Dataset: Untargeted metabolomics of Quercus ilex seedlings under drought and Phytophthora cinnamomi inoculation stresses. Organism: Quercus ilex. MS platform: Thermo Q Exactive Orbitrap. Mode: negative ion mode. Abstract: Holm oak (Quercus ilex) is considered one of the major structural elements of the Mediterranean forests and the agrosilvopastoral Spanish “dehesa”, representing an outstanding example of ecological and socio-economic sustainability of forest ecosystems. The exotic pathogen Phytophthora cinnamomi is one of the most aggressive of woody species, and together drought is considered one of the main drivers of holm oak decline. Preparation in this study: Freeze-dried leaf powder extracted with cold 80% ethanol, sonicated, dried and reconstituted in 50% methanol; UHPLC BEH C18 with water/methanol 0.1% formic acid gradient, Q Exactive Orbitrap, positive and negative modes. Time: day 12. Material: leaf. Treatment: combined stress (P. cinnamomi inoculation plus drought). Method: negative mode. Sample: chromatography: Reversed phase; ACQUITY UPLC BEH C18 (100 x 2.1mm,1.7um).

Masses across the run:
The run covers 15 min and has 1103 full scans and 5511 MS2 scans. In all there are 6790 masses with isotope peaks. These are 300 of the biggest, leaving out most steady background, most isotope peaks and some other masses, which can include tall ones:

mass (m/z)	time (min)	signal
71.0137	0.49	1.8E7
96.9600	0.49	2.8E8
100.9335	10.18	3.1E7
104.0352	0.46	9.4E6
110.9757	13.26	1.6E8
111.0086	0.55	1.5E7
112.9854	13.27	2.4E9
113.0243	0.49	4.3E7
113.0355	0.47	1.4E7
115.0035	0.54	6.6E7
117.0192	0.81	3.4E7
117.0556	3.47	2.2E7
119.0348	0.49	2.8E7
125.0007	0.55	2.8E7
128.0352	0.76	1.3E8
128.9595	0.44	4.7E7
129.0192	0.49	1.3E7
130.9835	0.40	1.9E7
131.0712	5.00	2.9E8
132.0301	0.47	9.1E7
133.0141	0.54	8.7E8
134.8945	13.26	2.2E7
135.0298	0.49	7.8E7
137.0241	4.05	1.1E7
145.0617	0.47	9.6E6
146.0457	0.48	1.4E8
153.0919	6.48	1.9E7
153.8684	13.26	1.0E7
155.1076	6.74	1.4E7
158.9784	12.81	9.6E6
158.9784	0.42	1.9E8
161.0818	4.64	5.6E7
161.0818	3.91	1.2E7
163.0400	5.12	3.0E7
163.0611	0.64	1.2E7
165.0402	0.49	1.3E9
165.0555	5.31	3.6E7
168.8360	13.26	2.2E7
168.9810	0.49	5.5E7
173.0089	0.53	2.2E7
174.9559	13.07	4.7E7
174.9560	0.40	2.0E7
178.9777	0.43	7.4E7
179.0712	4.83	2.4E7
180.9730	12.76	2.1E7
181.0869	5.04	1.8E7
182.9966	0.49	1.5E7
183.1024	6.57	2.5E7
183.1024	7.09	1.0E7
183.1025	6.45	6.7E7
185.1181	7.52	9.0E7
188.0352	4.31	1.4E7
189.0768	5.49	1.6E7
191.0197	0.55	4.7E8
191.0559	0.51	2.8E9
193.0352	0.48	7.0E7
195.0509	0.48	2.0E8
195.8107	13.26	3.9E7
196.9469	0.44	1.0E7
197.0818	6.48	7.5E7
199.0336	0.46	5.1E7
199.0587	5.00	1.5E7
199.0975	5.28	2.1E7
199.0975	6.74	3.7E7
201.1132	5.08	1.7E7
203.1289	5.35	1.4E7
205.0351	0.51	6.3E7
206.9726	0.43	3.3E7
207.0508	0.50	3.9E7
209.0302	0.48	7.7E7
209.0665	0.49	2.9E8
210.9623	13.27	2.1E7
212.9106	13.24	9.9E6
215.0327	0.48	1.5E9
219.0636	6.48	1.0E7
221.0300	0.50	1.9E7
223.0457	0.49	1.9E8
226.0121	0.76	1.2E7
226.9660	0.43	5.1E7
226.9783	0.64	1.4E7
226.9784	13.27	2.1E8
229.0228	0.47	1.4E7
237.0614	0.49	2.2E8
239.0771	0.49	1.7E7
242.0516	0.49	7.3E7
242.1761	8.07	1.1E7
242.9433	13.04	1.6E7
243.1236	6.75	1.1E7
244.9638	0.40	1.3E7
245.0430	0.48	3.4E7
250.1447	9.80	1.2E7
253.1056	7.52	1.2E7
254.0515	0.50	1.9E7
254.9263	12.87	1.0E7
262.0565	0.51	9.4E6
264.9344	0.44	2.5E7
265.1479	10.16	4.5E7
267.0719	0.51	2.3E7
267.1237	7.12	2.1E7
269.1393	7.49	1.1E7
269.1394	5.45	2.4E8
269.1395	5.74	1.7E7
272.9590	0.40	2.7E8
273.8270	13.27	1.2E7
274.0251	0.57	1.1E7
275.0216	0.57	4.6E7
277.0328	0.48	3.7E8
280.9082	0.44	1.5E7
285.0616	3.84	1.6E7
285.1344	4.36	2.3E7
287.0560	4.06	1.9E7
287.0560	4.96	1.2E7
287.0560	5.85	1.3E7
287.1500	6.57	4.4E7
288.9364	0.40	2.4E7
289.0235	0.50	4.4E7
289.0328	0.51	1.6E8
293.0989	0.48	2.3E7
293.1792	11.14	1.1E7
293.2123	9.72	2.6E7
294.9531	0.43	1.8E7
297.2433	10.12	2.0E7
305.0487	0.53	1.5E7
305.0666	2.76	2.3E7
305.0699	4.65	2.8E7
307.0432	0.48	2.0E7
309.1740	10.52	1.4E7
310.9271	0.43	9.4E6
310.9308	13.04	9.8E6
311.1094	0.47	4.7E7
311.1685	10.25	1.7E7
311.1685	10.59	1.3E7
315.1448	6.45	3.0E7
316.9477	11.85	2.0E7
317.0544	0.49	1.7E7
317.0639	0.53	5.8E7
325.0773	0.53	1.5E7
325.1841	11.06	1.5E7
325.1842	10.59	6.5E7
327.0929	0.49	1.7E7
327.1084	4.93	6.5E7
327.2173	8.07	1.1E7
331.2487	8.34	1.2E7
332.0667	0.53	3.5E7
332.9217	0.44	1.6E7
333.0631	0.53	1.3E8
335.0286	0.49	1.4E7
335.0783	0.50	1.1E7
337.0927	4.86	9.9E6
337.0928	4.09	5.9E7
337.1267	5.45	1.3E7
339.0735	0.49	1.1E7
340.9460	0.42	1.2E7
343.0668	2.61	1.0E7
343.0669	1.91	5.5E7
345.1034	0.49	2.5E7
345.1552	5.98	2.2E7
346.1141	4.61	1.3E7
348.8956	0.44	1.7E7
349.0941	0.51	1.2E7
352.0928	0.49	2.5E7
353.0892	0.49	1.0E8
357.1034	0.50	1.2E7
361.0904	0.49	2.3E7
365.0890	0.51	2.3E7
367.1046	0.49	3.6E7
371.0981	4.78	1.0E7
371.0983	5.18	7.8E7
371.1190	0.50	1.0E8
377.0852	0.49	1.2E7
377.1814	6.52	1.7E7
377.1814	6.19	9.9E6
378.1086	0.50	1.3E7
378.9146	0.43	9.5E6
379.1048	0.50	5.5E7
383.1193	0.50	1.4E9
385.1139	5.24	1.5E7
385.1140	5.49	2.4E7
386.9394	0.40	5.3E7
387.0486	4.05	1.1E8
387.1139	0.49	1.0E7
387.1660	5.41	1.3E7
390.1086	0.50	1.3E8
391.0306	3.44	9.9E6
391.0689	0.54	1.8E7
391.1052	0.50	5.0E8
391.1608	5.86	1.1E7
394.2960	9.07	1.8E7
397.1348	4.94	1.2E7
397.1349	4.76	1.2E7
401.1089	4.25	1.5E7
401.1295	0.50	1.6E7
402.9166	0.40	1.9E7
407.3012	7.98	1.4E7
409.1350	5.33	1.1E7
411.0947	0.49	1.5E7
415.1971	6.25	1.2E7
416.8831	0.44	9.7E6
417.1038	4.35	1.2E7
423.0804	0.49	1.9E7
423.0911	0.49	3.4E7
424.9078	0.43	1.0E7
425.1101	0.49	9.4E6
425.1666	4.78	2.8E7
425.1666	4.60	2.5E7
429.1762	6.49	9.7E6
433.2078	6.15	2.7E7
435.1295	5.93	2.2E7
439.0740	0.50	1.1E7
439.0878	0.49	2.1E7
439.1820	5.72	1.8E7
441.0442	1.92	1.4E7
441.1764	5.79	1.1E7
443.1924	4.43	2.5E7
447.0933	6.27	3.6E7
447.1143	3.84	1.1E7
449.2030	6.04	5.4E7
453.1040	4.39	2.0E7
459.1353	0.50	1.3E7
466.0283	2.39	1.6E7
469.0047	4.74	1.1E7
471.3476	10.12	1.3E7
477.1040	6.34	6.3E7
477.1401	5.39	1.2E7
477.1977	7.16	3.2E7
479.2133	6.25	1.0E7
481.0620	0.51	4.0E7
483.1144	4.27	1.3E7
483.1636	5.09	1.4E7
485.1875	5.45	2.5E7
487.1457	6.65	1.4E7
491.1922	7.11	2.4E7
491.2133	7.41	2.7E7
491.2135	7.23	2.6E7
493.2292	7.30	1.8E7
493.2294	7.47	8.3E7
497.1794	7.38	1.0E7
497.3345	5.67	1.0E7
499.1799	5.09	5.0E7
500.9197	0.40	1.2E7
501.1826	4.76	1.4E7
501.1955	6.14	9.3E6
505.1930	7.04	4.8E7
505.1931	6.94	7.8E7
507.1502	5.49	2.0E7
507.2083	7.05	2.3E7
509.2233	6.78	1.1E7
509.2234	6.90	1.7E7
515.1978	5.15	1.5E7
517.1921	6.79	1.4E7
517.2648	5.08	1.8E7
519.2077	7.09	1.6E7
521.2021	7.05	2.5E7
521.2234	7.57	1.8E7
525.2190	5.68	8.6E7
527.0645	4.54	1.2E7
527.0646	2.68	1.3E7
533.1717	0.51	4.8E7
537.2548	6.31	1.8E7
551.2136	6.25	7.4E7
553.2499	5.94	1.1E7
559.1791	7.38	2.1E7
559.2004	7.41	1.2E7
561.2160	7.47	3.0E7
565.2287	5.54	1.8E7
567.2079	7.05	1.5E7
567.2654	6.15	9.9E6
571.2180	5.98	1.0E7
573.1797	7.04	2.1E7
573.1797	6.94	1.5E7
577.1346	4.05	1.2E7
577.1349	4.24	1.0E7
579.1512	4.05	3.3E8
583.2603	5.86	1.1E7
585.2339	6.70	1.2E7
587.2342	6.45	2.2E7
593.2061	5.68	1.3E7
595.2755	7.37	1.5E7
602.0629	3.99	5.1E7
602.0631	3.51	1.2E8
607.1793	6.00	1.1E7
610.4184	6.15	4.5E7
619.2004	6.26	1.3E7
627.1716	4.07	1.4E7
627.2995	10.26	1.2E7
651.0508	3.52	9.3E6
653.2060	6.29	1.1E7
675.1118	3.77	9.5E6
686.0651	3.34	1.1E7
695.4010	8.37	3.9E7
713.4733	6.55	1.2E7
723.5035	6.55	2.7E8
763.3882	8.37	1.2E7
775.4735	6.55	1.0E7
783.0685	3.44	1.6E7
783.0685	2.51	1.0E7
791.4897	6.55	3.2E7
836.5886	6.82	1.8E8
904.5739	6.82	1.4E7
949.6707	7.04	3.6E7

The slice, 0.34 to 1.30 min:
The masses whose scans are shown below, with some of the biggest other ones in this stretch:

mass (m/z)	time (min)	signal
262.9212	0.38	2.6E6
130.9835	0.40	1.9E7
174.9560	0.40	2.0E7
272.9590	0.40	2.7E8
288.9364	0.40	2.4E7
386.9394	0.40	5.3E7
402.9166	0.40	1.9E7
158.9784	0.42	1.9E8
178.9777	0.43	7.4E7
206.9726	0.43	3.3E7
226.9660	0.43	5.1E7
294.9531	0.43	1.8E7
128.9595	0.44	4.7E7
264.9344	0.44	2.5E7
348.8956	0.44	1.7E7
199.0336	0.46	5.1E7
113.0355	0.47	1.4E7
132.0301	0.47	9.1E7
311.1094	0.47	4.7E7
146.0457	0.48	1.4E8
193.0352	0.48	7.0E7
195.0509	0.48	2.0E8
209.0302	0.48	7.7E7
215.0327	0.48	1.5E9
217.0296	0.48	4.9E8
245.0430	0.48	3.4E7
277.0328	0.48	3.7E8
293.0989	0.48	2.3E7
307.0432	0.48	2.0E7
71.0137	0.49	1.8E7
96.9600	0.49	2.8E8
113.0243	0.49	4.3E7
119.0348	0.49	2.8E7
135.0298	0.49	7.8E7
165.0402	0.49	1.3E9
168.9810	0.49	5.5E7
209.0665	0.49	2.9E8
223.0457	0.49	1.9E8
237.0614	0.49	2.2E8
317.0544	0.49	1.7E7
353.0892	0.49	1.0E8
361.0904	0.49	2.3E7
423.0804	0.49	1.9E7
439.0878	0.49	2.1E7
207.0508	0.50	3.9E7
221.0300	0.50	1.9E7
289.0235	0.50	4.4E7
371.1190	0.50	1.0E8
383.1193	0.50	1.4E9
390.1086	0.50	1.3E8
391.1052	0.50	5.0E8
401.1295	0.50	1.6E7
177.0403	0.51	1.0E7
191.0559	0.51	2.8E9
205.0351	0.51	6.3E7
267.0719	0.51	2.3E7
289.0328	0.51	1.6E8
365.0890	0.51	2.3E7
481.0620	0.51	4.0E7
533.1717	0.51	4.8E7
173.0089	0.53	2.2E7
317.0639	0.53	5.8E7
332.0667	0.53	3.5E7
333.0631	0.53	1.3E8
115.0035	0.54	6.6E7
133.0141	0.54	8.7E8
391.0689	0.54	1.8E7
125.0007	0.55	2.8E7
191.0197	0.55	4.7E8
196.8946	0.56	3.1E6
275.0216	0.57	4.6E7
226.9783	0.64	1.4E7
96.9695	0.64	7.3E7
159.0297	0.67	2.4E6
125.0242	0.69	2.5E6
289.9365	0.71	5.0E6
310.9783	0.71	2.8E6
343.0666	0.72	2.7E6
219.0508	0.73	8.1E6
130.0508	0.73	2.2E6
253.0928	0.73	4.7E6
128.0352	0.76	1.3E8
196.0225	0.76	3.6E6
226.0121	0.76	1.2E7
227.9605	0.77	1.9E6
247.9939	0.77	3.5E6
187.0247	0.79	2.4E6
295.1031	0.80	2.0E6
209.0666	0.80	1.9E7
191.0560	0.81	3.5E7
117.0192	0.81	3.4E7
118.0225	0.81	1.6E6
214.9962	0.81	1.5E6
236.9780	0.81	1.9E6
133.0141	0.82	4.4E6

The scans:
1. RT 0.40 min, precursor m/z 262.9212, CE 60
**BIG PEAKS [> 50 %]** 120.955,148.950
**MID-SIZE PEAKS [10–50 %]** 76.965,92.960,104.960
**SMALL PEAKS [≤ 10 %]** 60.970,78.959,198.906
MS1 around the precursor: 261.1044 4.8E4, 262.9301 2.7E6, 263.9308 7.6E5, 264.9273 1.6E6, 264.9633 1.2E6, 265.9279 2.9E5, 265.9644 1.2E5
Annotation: Reads as inorganic or metal-containing ion. Estimated probability 0.80. The spectrum may be mixed.

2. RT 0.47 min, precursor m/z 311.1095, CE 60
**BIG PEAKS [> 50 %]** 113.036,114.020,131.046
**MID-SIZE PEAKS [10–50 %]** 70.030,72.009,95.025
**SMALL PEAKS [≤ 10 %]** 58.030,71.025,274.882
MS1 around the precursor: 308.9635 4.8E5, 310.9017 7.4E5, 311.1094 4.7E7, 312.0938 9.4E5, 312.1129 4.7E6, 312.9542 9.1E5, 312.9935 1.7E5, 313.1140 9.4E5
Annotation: Mass differences fit C6H12O6 to 131.046. Small ions: 114.020 C4H4NO3-, 113.036 C4H5N2O2-, 95.025 C4H3N2O-, 72.009 C2H2NO2-, 71.025 C2H3N2O-, 70.030 C3H4NO-, 58.030 C2H4NO-.

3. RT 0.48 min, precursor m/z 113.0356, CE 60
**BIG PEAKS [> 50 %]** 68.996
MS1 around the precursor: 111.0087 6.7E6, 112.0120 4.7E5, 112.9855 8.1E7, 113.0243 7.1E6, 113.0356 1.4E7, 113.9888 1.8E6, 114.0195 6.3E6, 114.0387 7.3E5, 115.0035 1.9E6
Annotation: Ion C4H5N2O2-, likely [M-H]- of C4H6N2O2; structure open. Much of the strong signal is not assigned to this ion. The spectrum may be mixed.

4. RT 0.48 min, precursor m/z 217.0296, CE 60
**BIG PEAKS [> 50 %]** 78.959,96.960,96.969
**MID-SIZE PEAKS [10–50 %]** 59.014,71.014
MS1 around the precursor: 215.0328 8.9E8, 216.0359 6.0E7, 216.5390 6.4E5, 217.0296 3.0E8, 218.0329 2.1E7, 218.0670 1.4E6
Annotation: Reads as inorganic or metal-containing ion. Estimated probability 0.80.

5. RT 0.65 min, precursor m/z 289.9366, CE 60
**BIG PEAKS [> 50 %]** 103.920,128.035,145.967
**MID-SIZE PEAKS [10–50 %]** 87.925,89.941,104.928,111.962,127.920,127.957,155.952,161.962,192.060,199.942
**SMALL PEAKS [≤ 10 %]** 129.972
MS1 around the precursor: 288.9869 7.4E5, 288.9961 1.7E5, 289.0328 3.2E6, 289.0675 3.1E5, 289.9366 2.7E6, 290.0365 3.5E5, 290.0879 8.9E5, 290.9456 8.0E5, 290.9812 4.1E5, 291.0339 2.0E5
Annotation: Reads as inorganic or metal-containing ion. Estimated probability 0.80.

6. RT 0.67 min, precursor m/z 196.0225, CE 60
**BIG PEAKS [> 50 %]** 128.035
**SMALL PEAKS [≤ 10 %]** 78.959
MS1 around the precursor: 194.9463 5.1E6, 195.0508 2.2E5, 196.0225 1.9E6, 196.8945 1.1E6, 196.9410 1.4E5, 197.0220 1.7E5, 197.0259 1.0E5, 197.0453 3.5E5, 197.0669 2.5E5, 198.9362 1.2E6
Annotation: Ion formula probably C6H7NNaO5-. This ion alone may not settle the call. Estimated probability 0.70.
Peak assignments: 128.035 C5H6NO3- loss of CHNaO2

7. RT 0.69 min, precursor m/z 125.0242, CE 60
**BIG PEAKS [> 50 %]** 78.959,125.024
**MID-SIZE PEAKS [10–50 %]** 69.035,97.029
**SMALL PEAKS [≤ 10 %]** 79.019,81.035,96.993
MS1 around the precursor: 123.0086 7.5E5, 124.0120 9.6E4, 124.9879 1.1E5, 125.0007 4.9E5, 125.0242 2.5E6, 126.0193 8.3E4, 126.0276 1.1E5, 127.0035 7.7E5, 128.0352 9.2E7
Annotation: Composition C6H5O3-; not identified further. Possibly formed in the source.

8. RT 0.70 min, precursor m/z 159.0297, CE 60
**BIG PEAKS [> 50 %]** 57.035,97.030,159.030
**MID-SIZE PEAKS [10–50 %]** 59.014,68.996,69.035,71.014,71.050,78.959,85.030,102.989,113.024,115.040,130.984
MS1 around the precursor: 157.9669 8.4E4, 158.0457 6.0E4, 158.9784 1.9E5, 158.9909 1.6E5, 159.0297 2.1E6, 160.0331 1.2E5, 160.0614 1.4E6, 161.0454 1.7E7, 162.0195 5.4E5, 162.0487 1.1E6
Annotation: Composition C6H7O5-; not identified further. Estimated probability 1.00.
Peak assignments: 159.030 C6H7O5- (precursor) | 115.040 C5H7O3- loss of CO2 | 113.024 C5H5O3- loss of CH2O2 | 97.030 C5H5O2- loss of CH2O3 | 85.030 C4H5O2- loss of C2H2O3 | 71.050 C4H7O- loss of C2O4 | 71.014 C3H3O2- loss of C3H4O3 | 69.035 C4H5O- loss of C2H2O4 | 59.014 C2H3O2- | 57.035 C3H5O-

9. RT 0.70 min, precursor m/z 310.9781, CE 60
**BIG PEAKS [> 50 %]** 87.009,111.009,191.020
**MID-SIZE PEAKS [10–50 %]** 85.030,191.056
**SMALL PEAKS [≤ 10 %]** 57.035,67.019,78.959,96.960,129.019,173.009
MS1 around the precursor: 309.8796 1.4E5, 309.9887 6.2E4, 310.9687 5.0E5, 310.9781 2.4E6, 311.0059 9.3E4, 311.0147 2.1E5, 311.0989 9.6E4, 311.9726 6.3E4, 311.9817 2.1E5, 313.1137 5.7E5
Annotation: Small ions: 87.009 C3H3O3-, 85.030 C4H5O2-, 67.019 C4H3O-, 57.035 C3H5O-.

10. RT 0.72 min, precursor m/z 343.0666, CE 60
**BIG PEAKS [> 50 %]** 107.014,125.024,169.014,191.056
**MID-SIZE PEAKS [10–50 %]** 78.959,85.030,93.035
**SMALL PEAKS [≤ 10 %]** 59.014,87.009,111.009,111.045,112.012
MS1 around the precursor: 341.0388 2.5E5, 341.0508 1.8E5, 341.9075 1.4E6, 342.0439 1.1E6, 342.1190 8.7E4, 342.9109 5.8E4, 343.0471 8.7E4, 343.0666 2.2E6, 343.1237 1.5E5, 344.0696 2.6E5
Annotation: Likely Theogallin, O=C(OC1CC(O)(C(=O)O)CC(O)C1O)c1cc(O)c(O)c(O)c1 or a close isomer (C14H16O10, [M-H]-). Estimated probability 0.83. Class: Organooxygen compounds.
Peak assignments: 191.056 C7H11O6- | 169.014 C7H5O5- | 125.024 C6H5O3- | 111.045 C6H7O2- | 111.009 C5H3O3- | 93.035 C6H5O- | 87.009 C3H3O3- | 85.030 C4H5O2- | 59.014 C2H3O2-

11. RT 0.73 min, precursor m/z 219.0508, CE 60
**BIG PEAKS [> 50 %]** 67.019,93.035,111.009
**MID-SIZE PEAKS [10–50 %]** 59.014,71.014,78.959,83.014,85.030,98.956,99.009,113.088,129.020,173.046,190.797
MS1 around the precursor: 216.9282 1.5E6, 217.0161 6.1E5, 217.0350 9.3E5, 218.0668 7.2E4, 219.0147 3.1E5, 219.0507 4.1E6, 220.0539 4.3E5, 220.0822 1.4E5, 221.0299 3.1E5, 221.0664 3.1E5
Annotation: Composition C8H11O7-; not identified further. Estimated probability 1.00.
Peak assignments: 173.046 C7H9O5- loss of CH2O2 | 129.020 C5H5O4- loss of C3H6O3 | 111.009 C5H3O3- | 99.009 C4H3O3- | 93.035 C6H5O- | 85.030 C4H5O2- | 83.014 C4H3O2- | 71.014 C3H3O2- | 67.019 C4H3O- | 59.014 C2H3O2-

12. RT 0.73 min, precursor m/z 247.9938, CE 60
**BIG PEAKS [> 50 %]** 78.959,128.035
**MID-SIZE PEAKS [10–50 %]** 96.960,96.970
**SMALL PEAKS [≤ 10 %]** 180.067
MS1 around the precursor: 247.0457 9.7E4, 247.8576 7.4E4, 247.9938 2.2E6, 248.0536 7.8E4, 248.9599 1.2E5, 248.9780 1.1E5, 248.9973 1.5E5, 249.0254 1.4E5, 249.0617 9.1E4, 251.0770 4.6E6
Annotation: Ion C5H8NNaO7P-, likely [M+Na-2H]- of C5H10NO7P; structure open. Estimated probability 0.92. Class: Carboxylic acids and derivatives. This ion alone may not settle the call.
Peak assignments: 128.035 C5H6NO3- | 96.970 H2O4P- | 78.959 O3P-

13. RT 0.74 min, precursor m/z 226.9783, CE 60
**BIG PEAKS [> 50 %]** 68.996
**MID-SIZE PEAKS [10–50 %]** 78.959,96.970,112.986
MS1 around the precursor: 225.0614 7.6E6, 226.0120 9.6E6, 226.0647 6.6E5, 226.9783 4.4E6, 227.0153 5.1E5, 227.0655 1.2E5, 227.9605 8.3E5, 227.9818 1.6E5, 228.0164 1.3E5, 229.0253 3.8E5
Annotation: Composition C4HF6O4-; not identified further. Estimated probability 0.98.
Peak assignments: 112.986 C2F3O2- | 68.996 CF3-

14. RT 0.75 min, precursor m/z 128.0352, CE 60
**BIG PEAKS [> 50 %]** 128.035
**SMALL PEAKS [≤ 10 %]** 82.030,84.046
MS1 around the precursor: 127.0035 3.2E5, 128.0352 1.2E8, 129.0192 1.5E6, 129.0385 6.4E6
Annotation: Composition C5H6NO3-; not identified further. Estimated probability 1.00. Class: Carboxylic acids and derivatives.
Peak assignments: 128.035 C5H6NO3- (precursor) | 84.046 C4H6NO- loss of CO2 | 82.030 C4H4NO- loss of CH2O2

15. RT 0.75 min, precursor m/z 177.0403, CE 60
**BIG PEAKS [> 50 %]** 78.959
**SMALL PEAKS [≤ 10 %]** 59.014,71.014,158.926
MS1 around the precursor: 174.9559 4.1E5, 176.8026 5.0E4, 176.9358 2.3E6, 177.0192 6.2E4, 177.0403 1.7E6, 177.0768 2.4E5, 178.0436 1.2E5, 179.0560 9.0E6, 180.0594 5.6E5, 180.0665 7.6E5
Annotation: Ion formula probably C6H9O6-. Much of the strong signal is not assigned to this ion. The spectrum may be mixed.

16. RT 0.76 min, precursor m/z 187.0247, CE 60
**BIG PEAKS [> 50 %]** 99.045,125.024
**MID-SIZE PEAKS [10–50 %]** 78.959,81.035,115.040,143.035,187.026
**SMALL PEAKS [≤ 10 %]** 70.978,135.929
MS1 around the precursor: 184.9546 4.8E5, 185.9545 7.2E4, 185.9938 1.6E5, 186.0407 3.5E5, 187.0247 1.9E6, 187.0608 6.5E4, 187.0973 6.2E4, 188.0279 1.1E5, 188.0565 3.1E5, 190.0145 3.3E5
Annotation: Composition C7H7O6-; not identified further. Estimated probability 1.00.
Peak assignments: 187.026 C7H7O6- (precursor) | 143.035 C6H7O4- loss of CO2 | 125.024 C6H5O3- loss of CH2O3 | 115.040 C5H7O3- loss of C2O3 | 99.045 C5H7O2- loss of C2O4 | 81.035 C5H5O-

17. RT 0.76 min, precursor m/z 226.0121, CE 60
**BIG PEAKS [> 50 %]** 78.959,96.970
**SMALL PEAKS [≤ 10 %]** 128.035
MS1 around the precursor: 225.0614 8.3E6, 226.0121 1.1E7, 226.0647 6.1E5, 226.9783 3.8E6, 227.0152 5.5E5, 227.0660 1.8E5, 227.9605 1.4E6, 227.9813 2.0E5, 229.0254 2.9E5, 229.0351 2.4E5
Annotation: Appears at about the same time as scan 12, and together they fit one molecule, C5H10NO7P, as [M+Na-2H]- there and [M-H]- here. So this ion is probably C5H9NO7P-.
Peak assignments: 128.035 C5H6NO3- loss of H3PO4 | 96.970 H2O4P- | 78.959 O3P-
Ranked candidates for C5H10NO7P [M-H]-: gamma-Glutamyl phosphate, NC(CCC(=O)OP(=O)(O)O)C(=O)O, p=0.29 | something else, p=0.71

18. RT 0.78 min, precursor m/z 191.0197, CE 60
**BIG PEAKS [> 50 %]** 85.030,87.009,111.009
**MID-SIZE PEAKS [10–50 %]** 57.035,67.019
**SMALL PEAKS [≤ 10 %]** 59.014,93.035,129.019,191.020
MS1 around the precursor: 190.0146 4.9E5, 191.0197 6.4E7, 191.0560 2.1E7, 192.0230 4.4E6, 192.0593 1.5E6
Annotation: Citric acid, C6H8O7, [M-H]-, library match (level 2). SMILES O=C(O)CC(O)(CC(=O)O)C(=O)O A positional isomer or stereoisomer could give the same spectrum. Compound class: Organic acids and derivatives > Carboxylic acids and derivatives.
Peak assignments: 191.020 C6H7O7- (precursor) | 129.019 C5H5O4- loss of CH2O3 | 111.009 C5H3O3- loss of CH4O4 | 87.009 C3H3O3- | 85.030 C4H5O2- | 67.019 C4H3O- | 59.014 C2H3O2- acetate or sugar cross-ring ion | 57.035 C3H5O-

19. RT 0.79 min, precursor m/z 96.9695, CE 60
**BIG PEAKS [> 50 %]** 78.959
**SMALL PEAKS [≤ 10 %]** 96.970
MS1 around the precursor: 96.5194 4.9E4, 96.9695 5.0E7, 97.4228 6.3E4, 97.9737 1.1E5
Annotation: Composition H2O4P-; not identified further. Possibly formed in the source. Estimated probability 0.92.
Peak assignments: 96.970 H2O4P- (precursor) | 78.959 O3P- loss of H2O

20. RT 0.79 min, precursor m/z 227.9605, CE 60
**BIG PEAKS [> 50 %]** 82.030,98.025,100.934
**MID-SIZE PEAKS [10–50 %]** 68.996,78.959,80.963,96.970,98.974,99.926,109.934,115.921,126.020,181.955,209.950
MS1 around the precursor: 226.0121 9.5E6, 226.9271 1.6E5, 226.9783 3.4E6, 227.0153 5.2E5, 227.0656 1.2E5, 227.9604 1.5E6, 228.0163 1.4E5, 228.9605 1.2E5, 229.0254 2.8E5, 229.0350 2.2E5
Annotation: Reads as inorganic or metal-containing ion. Estimated probability 0.80.

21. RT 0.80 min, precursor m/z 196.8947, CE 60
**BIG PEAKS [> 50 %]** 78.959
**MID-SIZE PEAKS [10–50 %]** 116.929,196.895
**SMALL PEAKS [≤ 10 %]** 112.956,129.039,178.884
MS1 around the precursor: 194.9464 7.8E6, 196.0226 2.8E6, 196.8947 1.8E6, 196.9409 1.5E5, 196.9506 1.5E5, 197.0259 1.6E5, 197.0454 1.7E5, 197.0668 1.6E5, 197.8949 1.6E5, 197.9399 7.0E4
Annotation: Reads as inorganic or metal-containing ion. Estimated probability 0.80.

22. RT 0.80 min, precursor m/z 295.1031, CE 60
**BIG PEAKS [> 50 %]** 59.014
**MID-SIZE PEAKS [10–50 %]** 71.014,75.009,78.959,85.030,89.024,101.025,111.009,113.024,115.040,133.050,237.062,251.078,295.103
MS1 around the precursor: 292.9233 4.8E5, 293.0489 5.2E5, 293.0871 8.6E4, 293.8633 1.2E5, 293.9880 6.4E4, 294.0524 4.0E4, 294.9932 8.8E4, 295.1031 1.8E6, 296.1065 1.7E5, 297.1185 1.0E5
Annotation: Ion C11H19O9-, likely [M-H]- of C11H20O9; structure open. Estimated probability 0.93.
Peak assignments: 295.103 C11H19O9- (precursor) | 251.078 C9H15O8- loss of C2H4O | 237.062 C8H13O8- loss of C3H6O | 133.050 C5H9O4- | 115.040 C5H7O3- | 113.024 C5H5O3- | 111.009 C5H3O3- | 101.025 C4H5O3- | 89.024 C3H5O3- | 85.030 C4H5O2- | 75.009 C2H3O3- | 71.014 C3H3O2- | 59.014 C2H3O2-

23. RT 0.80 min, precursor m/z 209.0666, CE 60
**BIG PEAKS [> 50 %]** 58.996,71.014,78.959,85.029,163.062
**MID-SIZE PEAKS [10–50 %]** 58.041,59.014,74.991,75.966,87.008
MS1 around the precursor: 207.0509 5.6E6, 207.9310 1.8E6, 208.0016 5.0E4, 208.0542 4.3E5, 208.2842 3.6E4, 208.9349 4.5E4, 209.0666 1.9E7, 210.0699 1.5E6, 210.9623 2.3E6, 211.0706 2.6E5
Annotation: Composition C7H13O7-; not identified further. Estimated probability 1.00. Class: Organooxygen compounds.
Peak assignments: 163.062 C6H11O5- loss of CH2O2 | 87.008 C3H3O3- | 85.029 C4H5O2- | 71.014 C3H3O2- | 59.014 C2H3O2-

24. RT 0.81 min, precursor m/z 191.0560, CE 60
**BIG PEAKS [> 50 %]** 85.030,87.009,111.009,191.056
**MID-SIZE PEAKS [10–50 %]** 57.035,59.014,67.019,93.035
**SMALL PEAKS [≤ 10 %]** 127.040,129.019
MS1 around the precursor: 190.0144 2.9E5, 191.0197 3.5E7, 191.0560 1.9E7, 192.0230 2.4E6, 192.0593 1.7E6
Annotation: Composition C7H11O6-; not identified further. Estimated probability 1.00. Class: Organooxygen compounds. Possibly formed in the source.
Peak assignments: 191.056 C7H11O6- (precursor) | 129.019 C5H5O4- loss of C2H6O2 | 127.040 C6H7O3- loss of CH2O2 + H2O | 111.009 C5H3O3- | 93.035 C6H5O- | 87.009 C3H3O3- | 85.030 C4H5O2- | 67.019 C4H3O- | 59.014 C2H3O2- | 57.035 C3H5O-

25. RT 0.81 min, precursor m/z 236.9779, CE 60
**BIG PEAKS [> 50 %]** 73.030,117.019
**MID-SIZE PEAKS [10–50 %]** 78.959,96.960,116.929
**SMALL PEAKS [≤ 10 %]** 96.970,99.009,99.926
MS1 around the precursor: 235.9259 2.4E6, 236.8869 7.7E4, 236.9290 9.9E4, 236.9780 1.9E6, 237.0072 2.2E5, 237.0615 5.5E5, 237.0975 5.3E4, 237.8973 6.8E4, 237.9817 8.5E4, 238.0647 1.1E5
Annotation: Ion C4H7NaO8P-, likely [M+Na-2H]- of C4H9O8P; structure open. This ion alone may not settle the call. Estimated probability 0.89.
Peak assignments: 117.019 C4H5O4- | 99.009 C4H3O3- | 96.970 H2O4P- | 78.959 O3P- | 73.030 C3H5O2-

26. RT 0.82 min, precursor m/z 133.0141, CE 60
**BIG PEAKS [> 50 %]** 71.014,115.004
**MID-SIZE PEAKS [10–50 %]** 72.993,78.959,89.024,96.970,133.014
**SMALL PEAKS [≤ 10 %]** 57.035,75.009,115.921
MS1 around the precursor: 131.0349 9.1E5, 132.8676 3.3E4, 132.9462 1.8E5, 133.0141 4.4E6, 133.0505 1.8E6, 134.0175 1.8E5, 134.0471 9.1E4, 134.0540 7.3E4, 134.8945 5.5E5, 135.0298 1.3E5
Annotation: Composition C4H5O5-; not identified further. Estimated probability 1.00.
Peak assignments: 133.014 C4H5O5- (precursor) | 115.004 C4H3O4- loss of H2O | 89.024 C3H5O3- loss of CO2 | 75.009 C2H3O3- loss of C2H2O2 | 72.993 C2HO3- loss of C2H4O2 | 71.014 C3H3O2- loss of CH2O3

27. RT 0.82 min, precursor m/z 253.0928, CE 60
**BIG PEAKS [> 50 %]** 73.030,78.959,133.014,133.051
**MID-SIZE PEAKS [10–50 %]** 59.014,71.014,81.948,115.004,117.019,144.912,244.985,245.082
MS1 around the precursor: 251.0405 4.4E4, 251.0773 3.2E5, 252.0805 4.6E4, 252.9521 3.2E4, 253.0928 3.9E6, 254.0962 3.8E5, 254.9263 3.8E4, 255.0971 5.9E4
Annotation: Composition C9H17O8-; not identified further. Estimated probability 0.94.
Peak assignments: 133.051 C5H9O4- | 133.014 C4H5O5- | 117.019 C4H5O4- | 115.004 C4H3O4- | 73.030 C3H5O2- | 71.014 C3H3O2- | 59.014 C2H3O2-
Ranked candidates: OCC(O)COC1OC(CO)C(O)C(O)C1O as [M-H]-, p=0.36 | 2-(alpha-galactosyl)glycerol, OCC(CO)OC1OC(CO)C(O)C(O)C1O as [M-H]-, p=0.14 | Eleutheroside C, CCOC1OC(CO)C(O)C(O)C1O as [M+HCOO]-, p=0.10 | something else, p=0.40

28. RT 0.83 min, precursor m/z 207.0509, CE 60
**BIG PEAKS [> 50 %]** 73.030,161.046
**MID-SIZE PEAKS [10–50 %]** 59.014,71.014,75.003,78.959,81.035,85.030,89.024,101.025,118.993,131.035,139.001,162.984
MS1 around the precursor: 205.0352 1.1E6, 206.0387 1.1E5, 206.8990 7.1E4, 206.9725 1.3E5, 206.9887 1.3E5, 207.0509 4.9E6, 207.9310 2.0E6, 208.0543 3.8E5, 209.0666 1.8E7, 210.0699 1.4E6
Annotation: Composition C7H11O7-; not identified further. Estimated probability 1.00.
Peak assignments: 161.046 C6H9O5- loss of CH2O2 | 131.035 C5H7O4- loss of C2H4O3 | 101.025 C4H5O3- | 89.024 C3H5O3- | 85.030 C4H5O2- | 81.035 C5H5O- | 73.030 C3H5O2- | 71.014 C3H3O2- | 59.014 C2H3O2-

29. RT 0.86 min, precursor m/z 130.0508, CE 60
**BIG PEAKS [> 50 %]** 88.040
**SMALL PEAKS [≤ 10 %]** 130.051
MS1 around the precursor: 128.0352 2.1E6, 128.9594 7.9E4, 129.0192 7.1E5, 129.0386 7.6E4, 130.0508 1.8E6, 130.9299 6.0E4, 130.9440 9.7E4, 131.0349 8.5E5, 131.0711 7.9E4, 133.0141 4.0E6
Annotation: Ion C5H8NO3-, likely [M-H]- of C5H9NO3; structure open. Estimated probability 0.92. Class: Carboxylic acids and derivatives.
Peak assignments: 130.051 C5H8NO3- (precursor) | 88.040 C3H6NO2- loss of C2H2O
Ranked candidates for C5H9NO3 [M-H]-: N-acetylalanine, CC(=O)NC(C)C(=O)O, p=0.41 | 2-(1-hydroxyethenylamino)propanoic acid, C=C(O)NC(C)C(=O)O, p=0.17 | N-Acetyl-beta-alanine, CC(=O)NCCC(=O)O, p=0.12 | something else, p=0.30

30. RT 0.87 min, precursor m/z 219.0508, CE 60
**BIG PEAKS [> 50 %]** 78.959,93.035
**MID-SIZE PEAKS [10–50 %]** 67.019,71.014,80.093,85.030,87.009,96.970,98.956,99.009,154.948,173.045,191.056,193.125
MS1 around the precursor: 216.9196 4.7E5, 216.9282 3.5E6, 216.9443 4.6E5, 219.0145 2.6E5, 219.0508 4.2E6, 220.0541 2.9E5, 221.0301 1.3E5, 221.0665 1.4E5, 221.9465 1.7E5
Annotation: Composition C8H11O7-; not identified further. Estimated probability 1.00.
Peak assignments: 191.056 C7H11O6- loss of CO | 173.045 C7H9O5- loss of CH2O2 | 99.009 C4H3O3- | 93.035 C6H5O- | 87.009 C3H3O3- | 85.030 C4H5O2- | 71.014 C3H3O2- | 67.019 C4H3O-

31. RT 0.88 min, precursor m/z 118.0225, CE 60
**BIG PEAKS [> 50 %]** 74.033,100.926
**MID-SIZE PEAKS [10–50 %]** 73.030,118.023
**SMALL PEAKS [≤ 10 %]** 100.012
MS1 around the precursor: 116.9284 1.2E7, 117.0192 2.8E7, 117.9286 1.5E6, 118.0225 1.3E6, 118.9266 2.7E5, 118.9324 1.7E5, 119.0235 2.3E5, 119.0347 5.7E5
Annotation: Mass differences fit CO2 to 74.033. The spectrum may be mixed.

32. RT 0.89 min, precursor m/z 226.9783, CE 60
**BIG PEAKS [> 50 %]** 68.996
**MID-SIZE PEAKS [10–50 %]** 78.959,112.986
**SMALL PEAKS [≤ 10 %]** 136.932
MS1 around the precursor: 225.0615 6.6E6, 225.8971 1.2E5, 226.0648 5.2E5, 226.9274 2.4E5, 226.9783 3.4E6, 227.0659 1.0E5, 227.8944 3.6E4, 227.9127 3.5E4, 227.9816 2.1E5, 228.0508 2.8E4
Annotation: Composition C4HF6O4-; not identified further. Estimated probability 0.98. Class: Carboxylic acids and derivatives.
Peak assignments: 112.986 C2F3O2- | 68.996 CF3-

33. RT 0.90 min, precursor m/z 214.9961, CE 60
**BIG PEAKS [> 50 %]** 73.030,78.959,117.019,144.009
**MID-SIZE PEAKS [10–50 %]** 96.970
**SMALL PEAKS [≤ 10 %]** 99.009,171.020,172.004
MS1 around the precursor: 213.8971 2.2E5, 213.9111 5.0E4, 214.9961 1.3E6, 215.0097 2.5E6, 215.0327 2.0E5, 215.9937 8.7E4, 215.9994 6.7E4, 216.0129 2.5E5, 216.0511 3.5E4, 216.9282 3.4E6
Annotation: Appears at about the same time as scan 25, and together they fit one molecule, C4H9O8P, as [M+Na-2H]- there and [M-H]- here. The ion is then C4H8O8P-.
Peak assignments: 117.019 C4H5O4- loss of H3PO4 | 99.009 C4H3O3- | 96.970 H2O4P- | 78.959 O3P- | 73.030 C3H5O2-
Ranked candidates for C4H9O8P [M-H]-: 4-Phospho-erythronate, O=C(O)C(O)C(O)COP(=O)(O)O, p=0.25 | 3,4-dihydroxy-2-phosphonooxybutanoic acid, O=C(O)C(OP(=O)(O)O)C(O)CO, p=0.05 | something else, p=0.70

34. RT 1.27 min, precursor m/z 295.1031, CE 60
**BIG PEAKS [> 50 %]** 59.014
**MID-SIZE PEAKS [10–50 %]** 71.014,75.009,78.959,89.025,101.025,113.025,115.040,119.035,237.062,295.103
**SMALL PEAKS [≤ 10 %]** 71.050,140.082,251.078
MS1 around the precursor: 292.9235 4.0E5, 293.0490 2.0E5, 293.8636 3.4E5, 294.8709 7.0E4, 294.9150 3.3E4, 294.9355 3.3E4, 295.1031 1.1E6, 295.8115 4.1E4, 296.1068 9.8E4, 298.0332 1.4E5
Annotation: Ion C11H19O9-, likely [M-H]- of C11H20O9; structure open. Estimated probability 0.90.
Peak assignments: 295.103 C11H19O9- (precursor) | 251.078 C9H15O8- loss of C2H4O | 237.062 C8H13O8- loss of C3H6O | 119.035 C4H7O4- | 115.040 C5H7O3- | 113.025 C5H5O3- | 101.025 C4H5O3- | 89.025 C3H5O3- | 75.009 C2H3O3- | 71.050 C4H7O- | 71.014 C3H3O2- | 59.014 C2H3O2-

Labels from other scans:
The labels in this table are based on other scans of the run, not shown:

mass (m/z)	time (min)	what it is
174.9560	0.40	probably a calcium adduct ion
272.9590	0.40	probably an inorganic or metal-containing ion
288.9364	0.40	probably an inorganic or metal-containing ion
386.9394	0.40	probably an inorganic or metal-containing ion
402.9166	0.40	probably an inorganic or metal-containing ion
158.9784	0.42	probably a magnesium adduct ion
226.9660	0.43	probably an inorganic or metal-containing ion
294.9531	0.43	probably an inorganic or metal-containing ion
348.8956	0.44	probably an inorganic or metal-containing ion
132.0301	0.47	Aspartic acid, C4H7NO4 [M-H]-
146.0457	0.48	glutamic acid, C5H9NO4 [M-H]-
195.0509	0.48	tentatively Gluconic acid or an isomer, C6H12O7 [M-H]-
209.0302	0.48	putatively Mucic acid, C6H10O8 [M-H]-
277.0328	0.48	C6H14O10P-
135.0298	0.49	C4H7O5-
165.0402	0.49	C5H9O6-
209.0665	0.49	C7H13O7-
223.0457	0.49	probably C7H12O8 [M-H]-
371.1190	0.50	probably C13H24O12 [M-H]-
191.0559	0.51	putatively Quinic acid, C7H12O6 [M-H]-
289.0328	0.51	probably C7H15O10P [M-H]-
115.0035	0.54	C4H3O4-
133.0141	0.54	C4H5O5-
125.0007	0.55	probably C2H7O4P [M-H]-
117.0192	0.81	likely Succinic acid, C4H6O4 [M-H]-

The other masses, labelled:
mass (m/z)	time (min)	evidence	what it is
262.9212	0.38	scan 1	probably an inorganic or metal-containing ion
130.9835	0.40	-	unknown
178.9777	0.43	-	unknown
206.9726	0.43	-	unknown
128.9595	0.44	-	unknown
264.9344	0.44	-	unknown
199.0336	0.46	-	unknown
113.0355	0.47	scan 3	probably C4H6N2O2 [M-H]- (the spectrum may be mixed)
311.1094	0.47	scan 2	unknown
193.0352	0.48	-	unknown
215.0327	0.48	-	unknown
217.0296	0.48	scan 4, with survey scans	probably an isotope peak of 215.0327
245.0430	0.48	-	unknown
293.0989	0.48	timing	probably [2M-H]- of the molecule that gives 146.0457 (glutamic acid)
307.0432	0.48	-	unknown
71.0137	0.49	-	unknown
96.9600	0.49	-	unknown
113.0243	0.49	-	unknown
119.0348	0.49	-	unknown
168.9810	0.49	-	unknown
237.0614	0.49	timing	probably [M+HCOO]- of the molecule that gives 191.0559 (putatively Quinic acid)
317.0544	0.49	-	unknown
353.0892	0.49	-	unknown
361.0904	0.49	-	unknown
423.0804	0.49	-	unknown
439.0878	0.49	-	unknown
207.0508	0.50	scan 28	C7H11O7-
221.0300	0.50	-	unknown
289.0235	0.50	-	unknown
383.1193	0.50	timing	probably [2M-H]- of the molecule that gives 191.0559 (putatively Quinic acid)
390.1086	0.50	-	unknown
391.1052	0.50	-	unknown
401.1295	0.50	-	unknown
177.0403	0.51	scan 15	tentatively C6H9O6- (the spectrum may be mixed)
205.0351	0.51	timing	probably [M-H-H2O]- of the molecule that gives 223.0457 (C7H12O8)
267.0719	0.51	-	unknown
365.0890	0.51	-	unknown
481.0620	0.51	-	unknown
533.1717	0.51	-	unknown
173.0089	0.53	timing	probably [M-H-H2O]- of the molecule that gives 191.0197 (putatively Citric acid)
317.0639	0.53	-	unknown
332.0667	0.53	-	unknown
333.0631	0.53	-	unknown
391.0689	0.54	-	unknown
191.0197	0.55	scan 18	putatively Citric acid, C6H8O7 [M-H]-
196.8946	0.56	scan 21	probably an inorganic or metal-containing ion
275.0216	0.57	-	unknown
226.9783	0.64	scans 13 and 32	C4HF6O4-
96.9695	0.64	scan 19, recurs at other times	probably H2O4P- (perhaps background, or a peak's tail)
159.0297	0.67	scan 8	C6H7O5-
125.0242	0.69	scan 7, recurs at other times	probably C6H5O3- (perhaps background, or a peak's tail)
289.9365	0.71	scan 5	probably an inorganic or metal-containing ion
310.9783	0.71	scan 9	unknown
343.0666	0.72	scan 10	likely Theogallin or an isomer, C14H16O10 [M-H]-
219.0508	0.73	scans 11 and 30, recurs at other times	C8H11O7- (perhaps background, or a peak's tail)
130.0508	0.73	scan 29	probably C5H9NO3 [M-H]-
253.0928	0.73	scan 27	C9H17O8-
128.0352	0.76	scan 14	C5H6NO3-
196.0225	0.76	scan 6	tentatively C6H7NNaO5-
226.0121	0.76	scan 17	probably C5H10NO7P [M-H]-
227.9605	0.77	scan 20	probably an inorganic or metal-containing ion
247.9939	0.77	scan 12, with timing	probably [M+Na-2H]- of the molecule that gives 226.0121 (C5H10NO7P)
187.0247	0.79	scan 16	C7H7O6-
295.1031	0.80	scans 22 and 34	probably C11H20O9 [M-H]-
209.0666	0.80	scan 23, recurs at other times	C7H13O7- (perhaps background, or a peak's tail)
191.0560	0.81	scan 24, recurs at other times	C7H11O6- (perhaps background, or a peak's tail)
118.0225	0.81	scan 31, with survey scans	probably an isotope peak of 117.0192
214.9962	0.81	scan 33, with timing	probably [M-H]- of the molecule that gives 236.9780 (C4H9O8P)
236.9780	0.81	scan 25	probably C4H9O8P [M+Na-2H]-
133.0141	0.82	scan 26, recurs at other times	C4H5O5- (perhaps background, or a peak's tail)

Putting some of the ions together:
- At 0.48 min, 2 masses probably come from one molecule, glutamic acid (C5H9NO4): 146.0457 [M-H]- and 293.0989 [2M-H]-.
- At 0.49 min, 2 masses probably come from one molecule, C7H12O8: 223.0457 [M-H]- and 205.0351 [M-H-H2O]-.
- At 0.51 min, 3 masses probably come from one molecule, putatively Quinic acid (C7H12O6): 191.0559 [M-H]-, 237.0614 [M+HCOO]- and 383.1193 [2M-H]-.
- At 0.55 min, 2 masses probably come from one molecule, putatively Citric acid (C6H8O7): 191.0197 [M-H]- and 173.0089 [M-H-H2O]-.
- At 0.76 min, 2 masses probably come from one molecule, C5H10NO7P: 226.0121 [M-H]- and 247.9939 [M+Na-2H]-.
- At 0.81 min, 2 masses probably come from one molecule, C4H9O8P: 236.9780 [M+Na-2H]- and 214.9962 [M-H]-.